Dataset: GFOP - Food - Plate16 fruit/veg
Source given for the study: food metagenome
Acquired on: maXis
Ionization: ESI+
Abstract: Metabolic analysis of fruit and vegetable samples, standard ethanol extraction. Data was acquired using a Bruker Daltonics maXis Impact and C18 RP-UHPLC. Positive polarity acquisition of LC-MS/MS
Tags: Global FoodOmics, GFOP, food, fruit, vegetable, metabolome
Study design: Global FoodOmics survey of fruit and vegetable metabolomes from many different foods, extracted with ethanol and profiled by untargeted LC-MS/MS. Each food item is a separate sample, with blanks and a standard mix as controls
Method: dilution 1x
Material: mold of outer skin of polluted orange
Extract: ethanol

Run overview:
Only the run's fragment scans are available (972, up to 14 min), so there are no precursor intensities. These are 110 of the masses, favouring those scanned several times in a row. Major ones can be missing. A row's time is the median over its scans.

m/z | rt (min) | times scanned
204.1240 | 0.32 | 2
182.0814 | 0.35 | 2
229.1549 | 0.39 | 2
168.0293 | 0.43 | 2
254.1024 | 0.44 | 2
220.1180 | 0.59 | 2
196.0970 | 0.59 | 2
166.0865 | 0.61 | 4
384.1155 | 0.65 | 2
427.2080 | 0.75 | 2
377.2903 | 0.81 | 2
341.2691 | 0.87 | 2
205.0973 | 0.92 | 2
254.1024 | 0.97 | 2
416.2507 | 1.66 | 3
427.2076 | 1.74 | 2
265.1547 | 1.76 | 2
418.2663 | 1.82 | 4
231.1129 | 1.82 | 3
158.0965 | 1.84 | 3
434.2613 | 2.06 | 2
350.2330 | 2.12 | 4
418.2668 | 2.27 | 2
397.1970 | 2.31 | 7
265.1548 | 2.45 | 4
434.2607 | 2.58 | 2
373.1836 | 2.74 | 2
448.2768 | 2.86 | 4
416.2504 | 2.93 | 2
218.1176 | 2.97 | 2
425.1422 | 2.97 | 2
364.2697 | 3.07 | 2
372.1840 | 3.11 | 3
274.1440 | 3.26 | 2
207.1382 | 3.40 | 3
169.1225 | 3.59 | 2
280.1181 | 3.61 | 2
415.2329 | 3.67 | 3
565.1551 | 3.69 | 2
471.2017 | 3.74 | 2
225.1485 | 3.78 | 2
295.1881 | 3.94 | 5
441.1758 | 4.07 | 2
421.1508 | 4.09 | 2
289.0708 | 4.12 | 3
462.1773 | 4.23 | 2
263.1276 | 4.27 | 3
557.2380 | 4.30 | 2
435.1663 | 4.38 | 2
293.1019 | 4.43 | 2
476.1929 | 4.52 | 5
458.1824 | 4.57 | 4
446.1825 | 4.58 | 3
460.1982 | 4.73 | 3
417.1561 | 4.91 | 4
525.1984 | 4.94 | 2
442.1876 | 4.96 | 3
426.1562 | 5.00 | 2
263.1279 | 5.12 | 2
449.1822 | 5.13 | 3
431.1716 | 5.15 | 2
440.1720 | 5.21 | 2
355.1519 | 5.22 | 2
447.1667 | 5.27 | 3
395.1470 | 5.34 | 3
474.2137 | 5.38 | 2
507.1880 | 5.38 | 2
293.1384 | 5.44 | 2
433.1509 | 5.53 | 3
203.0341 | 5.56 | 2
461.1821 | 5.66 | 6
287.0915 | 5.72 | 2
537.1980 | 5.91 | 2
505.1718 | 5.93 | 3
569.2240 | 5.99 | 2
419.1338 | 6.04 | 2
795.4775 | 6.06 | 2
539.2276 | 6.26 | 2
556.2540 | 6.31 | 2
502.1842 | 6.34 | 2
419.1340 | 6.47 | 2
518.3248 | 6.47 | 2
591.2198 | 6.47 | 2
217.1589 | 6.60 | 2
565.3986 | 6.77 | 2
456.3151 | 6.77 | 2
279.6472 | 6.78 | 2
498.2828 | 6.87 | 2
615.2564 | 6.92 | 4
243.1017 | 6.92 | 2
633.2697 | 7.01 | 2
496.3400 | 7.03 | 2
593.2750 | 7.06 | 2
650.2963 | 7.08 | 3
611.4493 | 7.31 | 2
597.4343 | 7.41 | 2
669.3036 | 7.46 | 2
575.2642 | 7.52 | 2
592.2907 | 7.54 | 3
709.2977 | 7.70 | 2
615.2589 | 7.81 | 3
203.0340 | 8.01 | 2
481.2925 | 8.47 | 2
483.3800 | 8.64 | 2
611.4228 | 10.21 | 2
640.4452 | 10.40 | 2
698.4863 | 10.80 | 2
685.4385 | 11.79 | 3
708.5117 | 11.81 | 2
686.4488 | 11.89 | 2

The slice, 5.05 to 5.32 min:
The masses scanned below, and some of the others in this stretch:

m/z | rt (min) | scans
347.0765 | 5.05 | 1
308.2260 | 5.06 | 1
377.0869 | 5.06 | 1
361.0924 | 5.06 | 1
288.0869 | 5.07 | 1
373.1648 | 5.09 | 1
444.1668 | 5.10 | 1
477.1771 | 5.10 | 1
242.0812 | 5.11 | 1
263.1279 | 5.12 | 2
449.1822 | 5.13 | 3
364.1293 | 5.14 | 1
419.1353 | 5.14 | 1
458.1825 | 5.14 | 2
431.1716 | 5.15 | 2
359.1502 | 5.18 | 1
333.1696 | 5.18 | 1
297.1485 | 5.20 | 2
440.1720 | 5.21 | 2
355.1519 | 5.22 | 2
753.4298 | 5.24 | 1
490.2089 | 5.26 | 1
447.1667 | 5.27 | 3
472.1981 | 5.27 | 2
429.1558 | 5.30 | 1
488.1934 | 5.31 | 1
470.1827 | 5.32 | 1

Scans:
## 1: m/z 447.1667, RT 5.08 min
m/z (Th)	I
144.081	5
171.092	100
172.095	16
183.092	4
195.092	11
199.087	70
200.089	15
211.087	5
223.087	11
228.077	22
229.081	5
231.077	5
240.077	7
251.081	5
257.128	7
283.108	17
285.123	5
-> Likely formula C24H22N4O5 ([M+H]+, ion C24H23N4O5+).
Peak formulas, by exact mass:
  285.123 C16H17N2O3+ loss of C8H6N2O2
  283.108 C16H15N2O3+ loss of C8H8N2O2
  257.128 C15H17N2O2+ loss of C9H6N2O3
  251.081 C15H11N2O2+ loss of C9H12N2O3
  240.077 C13H10N3O2+
  231.077 C12H11N2O3+
  228.077 C12H10N3O2+
  223.087 C14H11N2O+
  211.087 C13H11N2O+
  199.087 C12H11N2O+
  195.092 C13H11N2+
  183.092 C12H11N2+
  171.092 C11H11N2+
  144.081 C10H10N+

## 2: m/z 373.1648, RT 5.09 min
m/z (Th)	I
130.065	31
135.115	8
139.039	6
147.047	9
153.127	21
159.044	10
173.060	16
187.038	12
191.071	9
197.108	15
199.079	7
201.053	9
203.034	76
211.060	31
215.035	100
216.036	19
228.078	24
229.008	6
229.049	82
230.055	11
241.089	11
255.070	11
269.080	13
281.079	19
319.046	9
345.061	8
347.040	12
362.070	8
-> Likely formula C21H24O6 ([M+H]+, ion C21H25O6+).
Peak formulas, by exact mass:
  269.080 C16H13O4+ loss of C5H12O2
  229.049 C13H9O4+ loss of C8H16O2
  228.078 C14H12O3+•
  215.035 C12H7O4+ loss of C9H18O2
  211.060 C10H11O5+ loss of C11H14O
  203.034 C11H7O4+ loss of C10H18O2
  191.071 C11H11O3+ loss of C10H14O3
  187.038 C11H7O3+ loss of C10H18O3
  173.060 C11H9O2+
  159.044 C10H7O2+
  153.127 C10H17O+
  139.039 C7H7O3+
Chance of each structure for C21H24O6 [M+H]+:
  CC(=CCOc1c2occc2cc2ccc(=O)oc12)CCC(O)C(C)(C)O 0.26
  6',7'-Dihydroxybergamottin, CC(=CCOc1c2ccoc2cc2oc(=O)ccc12)CCC(O)C(C)(C)O 0.23
  none of these 0.51

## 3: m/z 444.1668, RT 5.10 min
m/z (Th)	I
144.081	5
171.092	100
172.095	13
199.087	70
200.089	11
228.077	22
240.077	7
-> Likely formula C24H21N5O4 ([M+H]+, ion C24H22N5O4+).
Peak formulas, by exact mass:
  240.077 C13H10N3O2+
  228.077 C12H10N3O2+
  199.087 C12H11N2O+
  171.092 C11H11N2+
  144.081 C10H10N+

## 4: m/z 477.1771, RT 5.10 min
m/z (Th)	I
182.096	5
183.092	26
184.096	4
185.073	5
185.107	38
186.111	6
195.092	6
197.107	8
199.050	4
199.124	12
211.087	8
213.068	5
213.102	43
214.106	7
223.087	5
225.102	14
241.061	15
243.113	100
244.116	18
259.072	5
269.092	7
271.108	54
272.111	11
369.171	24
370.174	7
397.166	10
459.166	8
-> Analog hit: Tryptoquivaline Q | CC1(C)NC2N(C1=O)c1ccccc1C2(O)CC(C(=O)O)n1cnc2ccccc2c1=O | [M+H]+ | delta +42.0106 | +C2H2O. Likely C25H24N4O6, observed as [M+H]+. Treat the relationship as a lead only.
Peak formulas, by exact mass:
  459.166 C25H23N4O5+ loss of H2O
  271.108 C15H15N2O3+
  259.072 C13H11N2O4+
  243.113 C14H15N2O2+
  225.102 C14H13N2O+
  213.102 C13H13N2O+
  211.087 C13H11N2O+
  199.124 C13H15N2+
  197.107 C13H13N2+
  185.107 C12H13N2+
  183.092 C12H11N2+
  182.096 C13H12N+

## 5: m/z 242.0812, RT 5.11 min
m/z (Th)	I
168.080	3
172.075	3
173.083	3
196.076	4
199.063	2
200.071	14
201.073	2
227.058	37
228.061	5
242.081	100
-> Likely formula C14H11NO3 ([M+H]+, ion C14H12NO3+). Likely class: Quinolines and derivatives.
Peak formulas, by exact mass:
  242.081 C14H12NO3+ (precursor)
  227.058 C13H9NO3+•
  200.071 C12H10NO2+ loss of C2H2O
  196.076 C13H10NO+ loss of CH2O2
  172.075 C11H10NO+ loss of C3H2O2
Chance of each structure for C14H11NO3 [M+H]+:
  1,3-dihydroxy-N-methylacridone, Cn1c2ccccc2c(=O)c2c(O)cc(O)cc21 0.49
  3,8-dihydroxy-5-methylphenanthridin-6-one, Cn1c(=O)c2cc(O)ccc2c2ccc(O)cc21 0.06
  1,3-dihydroxy-8-methyl-10H-acridin-9-one, Cc1cccc2[nH]c3cc(O)cc(O)c3c(=O)c12 0.05
  none of these 0.40

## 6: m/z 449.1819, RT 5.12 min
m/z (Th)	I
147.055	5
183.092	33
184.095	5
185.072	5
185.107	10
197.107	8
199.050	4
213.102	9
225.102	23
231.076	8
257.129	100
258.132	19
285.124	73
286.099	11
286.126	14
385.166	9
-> Tentatively Tryptoquivaline P, COC(=O)C(CC1(O)c2ccccc2N2C(=O)C(C)(C)NC21)n1cnc2ccccc2c1=O (C24H24N4O5, [M+H]+).
Peak formulas, by exact mass:
  385.166 C23H21N4O2+ loss of CH2O2 + H2O
  286.099 C20H14O2+•
  285.124 C16H17N2O3+ loss of C8H8N2O2
  257.129 C15H17N2O2+ loss of C9H8N2O3
  231.076 C12H11N2O3+
  225.102 C14H13N2O+
  213.102 C13H13N2O+
  199.050 C11H7N2O2+
  197.107 C13H13N2+
  185.107 C12H13N2+
  185.072 C11H9N2O+
  183.092 C12H11N2+
  147.055 C8H7N2O+
Chance of each structure for C24H24N4O5 [M+H]+:
  Tryptoquivaline P, COC(=O)C(CC1(O)c2ccccc2N2C(=O)C(C)(C)NC21)n1cnc2ccccc2c1=O 0.69
  none of these 0.31

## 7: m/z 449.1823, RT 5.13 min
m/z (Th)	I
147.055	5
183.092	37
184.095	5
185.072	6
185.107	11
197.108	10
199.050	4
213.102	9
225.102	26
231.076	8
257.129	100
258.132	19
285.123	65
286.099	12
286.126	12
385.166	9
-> Tentatively Tryptoquivaline P, COC(=O)C(CC1(O)c2ccccc2N2C(=O)C(C)(C)NC21)n1cnc2ccccc2c1=O (C24H24N4O5, [M+H]+). Likely class: Carboxylic acids and derivatives.
Peak formulas, by exact mass:
  385.166 C23H21N4O2+ loss of CH2O2 + H2O
  286.099 C20H14O2+•
  285.123 C16H17N2O3+ loss of C8H8N2O2
  257.129 C15H17N2O2+ loss of C9H8N2O3
  231.076 C12H11N2O3+
  225.102 C14H13N2O+
  213.102 C13H13N2O+
  199.050 C11H7N2O2+
  197.108 C13H13N2+
  185.107 C12H13N2+
  185.072 C11H9N2O+
  183.092 C12H11N2+
  147.055 C8H7N2O+
Chance of each structure for C24H24N4O5 [M+H]+:
  Tryptoquivaline P, COC(=O)C(CC1(O)c2ccccc2N2C(=O)C(C)(C)NC21)n1cnc2ccccc2c1=O 0.69
  none of these 0.31

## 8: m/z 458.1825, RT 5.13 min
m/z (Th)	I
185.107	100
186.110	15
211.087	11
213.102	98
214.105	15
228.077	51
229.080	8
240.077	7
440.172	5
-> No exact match. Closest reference: Scequinadoline I, CC(C)C1(O)NC(=O)C(CC2(O)c3ccccc3N3C(=O)C(C)(C)NC32)n2c1nc1ccccc1c2=O ([M+H-H2O]+ 486.2136), shifted by -28.0313 (-C2H4). Ion formula C25H24N5O4+.
Peak formulas, by exact mass:
  440.172 C25H22N5O3+ loss of H2O
  240.077 C13H10N3O2+
  228.077 C12H10N3O2+
  213.102 C13H13N2O+
  211.087 C13H11N2O+
  185.107 C12H13N2+

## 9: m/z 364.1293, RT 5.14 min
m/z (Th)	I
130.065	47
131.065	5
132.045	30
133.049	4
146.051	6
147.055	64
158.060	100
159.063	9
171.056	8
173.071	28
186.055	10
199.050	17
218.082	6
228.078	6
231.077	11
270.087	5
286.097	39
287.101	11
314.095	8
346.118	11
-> Likely formula C20H17N3O4 ([M+H]+, ion C20H18N3O4+).
Peak formulas, by exact mass:
  346.118 C20H16N3O3+ loss of H2O
  286.097 C18H12N3O+ loss of C2H6O3
  270.087 C14H12N3O3+ loss of C6H6O
  231.077 C12H11N2O3+ loss of C8H7NO
  218.082 C12H12NO3+ loss of C8H6N2O
  199.050 C11H7N2O2+ loss of C9H11NO2
  186.055 C11H8NO2+ loss of C9H10N2O2
  173.071 C10H9N2O+ loss of C10H9NO3
  171.056 C10H7N2O+ loss of C10H11NO3
  158.060 C10H8NO+
  147.055 C8H7N2O+
  132.045 C8H6NO+
  130.065 C9H8N+

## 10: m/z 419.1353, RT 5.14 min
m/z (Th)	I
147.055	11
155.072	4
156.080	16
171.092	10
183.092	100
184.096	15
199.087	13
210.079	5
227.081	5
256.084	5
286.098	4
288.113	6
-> Tentatively Tryptoquivaline H, CC1C(=O)N2c3ccccc3C3(CC(n4cnc5ccccc5c4=O)C(=O)O3)C2N1O (C22H18N4O5, [M+H]+). Likely class: Carboxylic acids and derivatives.
Peak formulas, by exact mass:
  288.113 C18H14N3O+ loss of C4H5NO4
  286.098 C18H12N3O+ loss of C4H7NO4
  227.081 C13H11N2O2+ loss of C9H8N2O3
  199.087 C12H11N2O+
  183.092 C12H11N2+
  171.092 C11H11N2+
  156.080 C11H10N+
  147.055 C8H7N2O+
Chance of each structure for C22H18N4O5 [M+H]+:
  Tryptoquivaline H, CC1C(=O)N2c3ccccc3C3(CC(n4cnc5ccccc5c4=O)C(=O)O3)C2N1O 0.67
  none of these 0.33

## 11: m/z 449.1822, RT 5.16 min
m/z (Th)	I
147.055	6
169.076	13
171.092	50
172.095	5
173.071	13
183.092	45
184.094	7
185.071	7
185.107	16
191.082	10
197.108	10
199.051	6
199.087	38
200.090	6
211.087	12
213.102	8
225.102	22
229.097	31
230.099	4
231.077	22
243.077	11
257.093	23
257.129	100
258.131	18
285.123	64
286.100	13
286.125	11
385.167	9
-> Tentatively Tryptoquivaline P, COC(=O)C(CC1(O)c2ccccc2N2C(=O)C(C)(C)NC21)n1cnc2ccccc2c1=O (C24H24N4O5, [M+H]+). Likely class: Carboxylic acids and derivatives.
Peak formulas, by exact mass:
  385.167 C23H21N4O2+ loss of CH2O2 + H2O
  286.100 C20H14O2+•
  285.123 C16H17N2O3+ loss of C8H8N2O2
  257.129 C15H17N2O2+ loss of C9H8N2O3
  243.077 C13H11N2O3+
  231.077 C12H11N2O3+
  229.097 C13H13N2O2+
  225.102 C14H13N2O+
  213.102 C13H13N2O+
  211.087 C13H11N2O+
  199.087 C12H11N2O+
  197.108 C13H13N2+
  191.082 C10H11N2O2+
  185.107 C12H13N2+
  185.071 C11H9N2O+
  183.092 C12H11N2+
  173.071 C10H9N2O+
  171.092 C11H11N2+
  169.076 C11H9N2+
  147.055 C8H7N2O+
Chance of each structure for C24H24N4O5 [M+H]+:
  Tryptoquivaline P, COC(=O)C(CC1(O)c2ccccc2N2C(=O)C(C)(C)NC21)n1cnc2ccccc2c1=O 0.65
  none of these 0.35

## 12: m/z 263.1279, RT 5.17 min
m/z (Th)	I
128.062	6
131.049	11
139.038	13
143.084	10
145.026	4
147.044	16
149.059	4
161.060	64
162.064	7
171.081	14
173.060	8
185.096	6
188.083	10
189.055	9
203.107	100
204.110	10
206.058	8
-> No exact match. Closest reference: Sinapyl alcohol, COc1cc(C=CCO)cc(OC)c1O ([M+H-H2O]+ 193.0859), shifted by +70.0419 (+C4H6O). Ion formula C15H19O4+. The link is tentative.
Peak formulas, by exact mass:
  203.107 C13H15O2+ loss of C2H4O2
  188.083 C12H12O2+•
  185.096 C13H13O+ loss of C2H6O3
  161.060 C10H9O2+ loss of C5H10O2
  131.049 C9H7O+ loss of C6H12O3

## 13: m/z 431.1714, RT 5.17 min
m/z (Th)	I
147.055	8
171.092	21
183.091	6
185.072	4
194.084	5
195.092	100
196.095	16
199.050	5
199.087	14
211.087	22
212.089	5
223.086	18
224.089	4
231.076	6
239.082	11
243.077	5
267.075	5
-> Appears at about the same time as scan 6, and together they fit one molecule, C24H24N4O5, as [M+H]+ there and [M+H-H2O]+ here. So this ion is probably C24H23N4O4+.
Peak formulas, by exact mass:
  243.077 C13H11N2O3+ loss of C11H12N2O
  239.082 C14H11N2O2+ loss of C10H12N2O2
  231.076 C12H11N2O3+
  223.086 C14H11N2O+
  211.087 C13H11N2O+
  199.087 C12H11N2O+
  199.050 C11H7N2O2+
  195.092 C13H11N2+
  185.072 C11H9N2O+
  183.091 C12H11N2+
  171.092 C11H11N2+
  147.055 C8H7N2O+

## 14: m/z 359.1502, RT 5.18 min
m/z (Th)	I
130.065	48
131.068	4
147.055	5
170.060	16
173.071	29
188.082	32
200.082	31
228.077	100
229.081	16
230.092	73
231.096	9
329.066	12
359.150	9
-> Likely formula C21H18N4O2 ([M+H]+, ion C21H19N4O2+). Likely class: Diazanaphthalenes.
Peak formulas, by exact mass:
  359.150 C21H19N4O2+ (precursor)
  230.092 C12H12N3O2+ loss of C9H7N
  228.077 C12H10N3O2+ loss of C9H9N
  200.082 C11H10N3O+ loss of C10H9NO
  188.082 C10H10N3O+ loss of C11H9NO
  173.071 C10H9N2O+ loss of C11H10N2O
  170.060 C11H8NO+ loss of C10H11N3O
  147.055 C8H7N2O+
  130.065 C9H8N+

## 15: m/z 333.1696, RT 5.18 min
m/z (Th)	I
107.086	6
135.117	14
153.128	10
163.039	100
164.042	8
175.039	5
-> Composition C19H25O5+; not identified further.
Peak formulas, by exact mass:
  175.039 C10H7O3+ loss of C9H18O2
  163.039 C9H7O3+ loss of C10H18O2
  153.128 C10H17O+ loss of C9H8O4
  135.117 C10H15+ loss of C9H10O5
  107.086 C8H11+

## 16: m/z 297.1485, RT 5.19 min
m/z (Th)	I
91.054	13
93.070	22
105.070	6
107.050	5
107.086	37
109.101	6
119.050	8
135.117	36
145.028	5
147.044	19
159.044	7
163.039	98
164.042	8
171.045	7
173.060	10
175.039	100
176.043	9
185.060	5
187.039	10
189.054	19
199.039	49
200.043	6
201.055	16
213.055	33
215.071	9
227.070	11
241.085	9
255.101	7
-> Composition C19H21O3+; not identified further. Likely class: Prenol lipids.
Peak formulas, by exact mass:
  241.085 C15H13O3+ loss of C4H8
  227.070 C14H11O3+ loss of C5H10
  215.071 C13H11O3+ loss of C6H10
  213.055 C13H9O3+ loss of C6H12
  201.055 C12H9O3+ loss of C7H12
  199.039 C12H7O3+ loss of C7H14
  189.054 C11H9O3+ loss of C8H12
  187.039 C11H7O3+ loss of C8H14
  185.060 C12H9O2+ loss of C7H12O
  175.039 C10H7O3+ loss of C9H14
  173.060 C11H9O2+ loss of C8H12O
  171.045 C11H7O2+ loss of C8H14O
  163.039 C9H7O3+ loss of C10H14
  159.044 C10H7O2+ loss of C9H14O
  147.044 C9H7O2+ loss of C10H14O
  145.028 C9H5O2+ loss of C10H16O
  135.117 C10H15+ loss of C9H6O3
  119.050 C8H7O+ loss of C11H14O2
  109.101 C8H13+ loss of C11H8O3
  107.086 C8H11+ loss of C11H10O3
  107.050 C7H7O+ loss of C12H14O2
  105.070 C8H9+ loss of C11H12O3
  93.070 C7H9+
  91.054 C7H7+

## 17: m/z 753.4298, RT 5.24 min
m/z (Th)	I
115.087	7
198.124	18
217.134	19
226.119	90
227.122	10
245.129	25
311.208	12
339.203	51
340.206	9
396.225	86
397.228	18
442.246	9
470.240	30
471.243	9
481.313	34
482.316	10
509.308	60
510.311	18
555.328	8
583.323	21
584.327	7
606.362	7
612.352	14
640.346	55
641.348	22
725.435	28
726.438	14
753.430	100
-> Likely formula C38H56N8O8 ([M+H]+, ion C38H57N8O8+). Likely class: Carboxylic acids and derivatives.
Peak formulas, by exact mass:
  753.430 C38H57N8O8+ (precursor)
  725.435 C37H57N8O7+ loss of CO
  640.346 C32H46N7O7+ loss of C6H11NO
  606.362 C29H48N7O7+ loss of C9H9NO
  583.323 C30H43N6O6+ loss of C8H14N2O2
  555.328 C29H43N6O5+ loss of C9H14N2O3
  509.308 C24H41N6O6+
  481.313 C23H41N6O5+
  470.240 C24H32N5O5+
  396.225 C18H30N5O5+
  339.203 C16H27N4O4+
  311.208 C15H27N4O3+
  245.129 C14H17N2O2+
  226.119 C10H16N3O3+
  217.134 C13H17N2O+
  198.124 C9H16N3O2+
  115.087 C5H11N2O+

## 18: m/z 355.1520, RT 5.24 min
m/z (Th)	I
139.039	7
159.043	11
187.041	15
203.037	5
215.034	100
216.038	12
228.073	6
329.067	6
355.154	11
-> Likely formula C19H24O5 ([M+Na]+, ion C19H24NaO5+). This scan alone may not settle the call.
Peak formulas, by exact mass:
  355.154 C19H24NaO5+ (precursor)
  215.034 C12H7O4+
  159.043 C10H7O2+ loss of C9H17NaO3
  139.039 C7H7O3+
Chance of each structure for C19H24O5 [M+Na]+:
  Marmin, CC(=CCOc1ccc2ccc(=O)oc2c1)CCC(O)C(C)(C)O 0.11
  none of these 0.89

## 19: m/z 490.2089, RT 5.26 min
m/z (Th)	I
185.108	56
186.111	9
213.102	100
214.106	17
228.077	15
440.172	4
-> Likely formula C26H27N5O5 ([M+H]+, ion C26H28N5O5+). Likely class: Diazanaphthalenes.
Peak formulas, by exact mass:
  440.172 C25H22N5O3+
  228.077 C12H10N3O2+
  213.102 C13H13N2O+
  185.108 C12H13N2+
Chance of each structure for C26H27N5O5 [M+H]+:
  COC1(C)N=C(O)C(CC2(O)c3ccccc3N3C(=O)C(C)(C)NC32)n2c1nc1ccccc1c2=O (in silico) 0.22
  none of these 0.78

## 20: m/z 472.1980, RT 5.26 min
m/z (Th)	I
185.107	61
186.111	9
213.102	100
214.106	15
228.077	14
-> Composition C26H26N5O4+; not identified further. Likely class: Diazanaphthalenes.
Peak formulas, by exact mass:
  228.077 C12H10N3O2+
  213.102 C13H13N2O+
  185.107 C12H13N2+

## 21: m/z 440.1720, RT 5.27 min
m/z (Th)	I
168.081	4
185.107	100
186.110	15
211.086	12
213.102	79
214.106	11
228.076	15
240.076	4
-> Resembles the [M+H-H2O]+ spectrum of BRD-K35234321-001-01-9 (CC1C(=O)N2c3ccccc3C3(O)CC4C(=O)NC(C)(c5nc6ccccc6c(=O)n54)N1C23, m/z 426.1561); the precursor differs by +CH2. That gives C25H22N5O3+. Likely change: one more CH2 (methylated form or homolog).
Peak formulas, by exact mass:
  240.076 C13H10N3O2+
  228.076 C12H10N3O2+
  213.102 C13H13N2O+
  185.107 C12H13N2+
  168.081 C12H10N+

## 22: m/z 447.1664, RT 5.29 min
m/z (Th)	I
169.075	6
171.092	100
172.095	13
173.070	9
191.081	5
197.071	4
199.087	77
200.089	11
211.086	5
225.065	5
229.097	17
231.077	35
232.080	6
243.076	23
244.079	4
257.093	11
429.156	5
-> Likely formula C24H22N4O5 ([M+H]+, ion C24H23N4O5+).
Peak formulas, by exact mass:
  429.156 C24H21N4O4+ loss of H2O
  257.093 C14H13N2O3+ loss of C10H10N2O2
  243.076 C13H11N2O3+
  231.077 C12H11N2O3+
  229.097 C13H13N2O2+
  225.065 C13H9N2O2+
  211.086 C13H11N2O+
  199.087 C12H11N2O+
  197.071 C12H9N2O+
  191.081 C10H11N2O2+
  173.070 C10H9N2O+
  171.092 C11H11N2+
Chance of each structure for C24H22N4O5 [M+H]+:
  CC1NC2N(C1=O)c1ccccc1C21CC(n2c(C(C)O)nc3ccccc3c2=O)C(=O)O1 (in silico) 0.16
  CC1NC2N(C1=O)c1ccccc1C2(O)CC1C(=O)OC(C)c2nc3ccccc3c(=O)n21 (in silico) 0.03
  none of these 0.81

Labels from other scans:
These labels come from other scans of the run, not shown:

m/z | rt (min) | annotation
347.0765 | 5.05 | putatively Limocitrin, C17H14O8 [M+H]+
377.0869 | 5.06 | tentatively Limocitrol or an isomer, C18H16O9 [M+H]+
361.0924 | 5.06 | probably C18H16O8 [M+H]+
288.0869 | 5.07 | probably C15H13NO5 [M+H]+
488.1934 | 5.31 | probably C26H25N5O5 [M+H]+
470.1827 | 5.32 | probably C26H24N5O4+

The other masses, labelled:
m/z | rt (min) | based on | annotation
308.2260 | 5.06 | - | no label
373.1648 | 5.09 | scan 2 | probably C21H24O6 [M+H]+
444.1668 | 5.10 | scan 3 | probably C24H21N5O4 [M+H]+
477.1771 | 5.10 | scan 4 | probably C25H24N4O6 [M+H]+
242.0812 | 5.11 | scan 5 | probably C14H11NO3 [M+H]+
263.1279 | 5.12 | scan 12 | C15H19O4+
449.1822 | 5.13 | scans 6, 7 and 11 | tentatively Tryptoquivaline P, C24H24N4O5 [M+H]+
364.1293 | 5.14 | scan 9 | probably C20H17N3O4 [M+H]+
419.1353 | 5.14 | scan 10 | tentatively Tryptoquivaline H, C22H18N4O5 [M+H]+
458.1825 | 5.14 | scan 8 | C25H24N5O4+
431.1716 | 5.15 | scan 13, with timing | probably [M+H-H2O]+ of the molecule that gives 449.1822 (tentatively Tryptoquivaline P)
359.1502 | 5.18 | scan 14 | probably C21H18N4O2 [M+H]+
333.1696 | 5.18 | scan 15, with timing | probably [M+H]+ of the molecule that gives 355.1519 (C19H24O5)
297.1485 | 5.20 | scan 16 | C19H21O3+
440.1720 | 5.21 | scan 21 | C25H22N5O3+
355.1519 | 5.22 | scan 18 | probably C19H24O5 [M+Na]+
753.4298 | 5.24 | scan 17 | probably C38H56N8O8 [M+H]+
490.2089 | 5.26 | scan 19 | probably C26H27N5O5 [M+H]+
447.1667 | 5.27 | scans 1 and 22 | probably C24H22N4O5 [M+H]+
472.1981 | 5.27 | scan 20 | C26H26N5O4+
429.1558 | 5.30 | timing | probably [M+H-H2O]+ of the molecule that gives 447.1667 (C24H22N4O5)

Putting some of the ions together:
- At 5.13 min, 2 masses probably come from one molecule, tentatively Tryptoquivaline P (C24H24N4O5): 449.1822 [M+H]+ and 431.1716 [M+H-H2O]+.
- At 5.22 min, 2 masses probably come from one molecule, C19H24O5: 355.1519 [M+Na]+ and 333.1696 [M+H]+.
- At 5.27 min, 2 masses probably come from one molecule, C24H22N4O5: 447.1667 [M+H]+ and 429.1558 [M+H-H2O]+.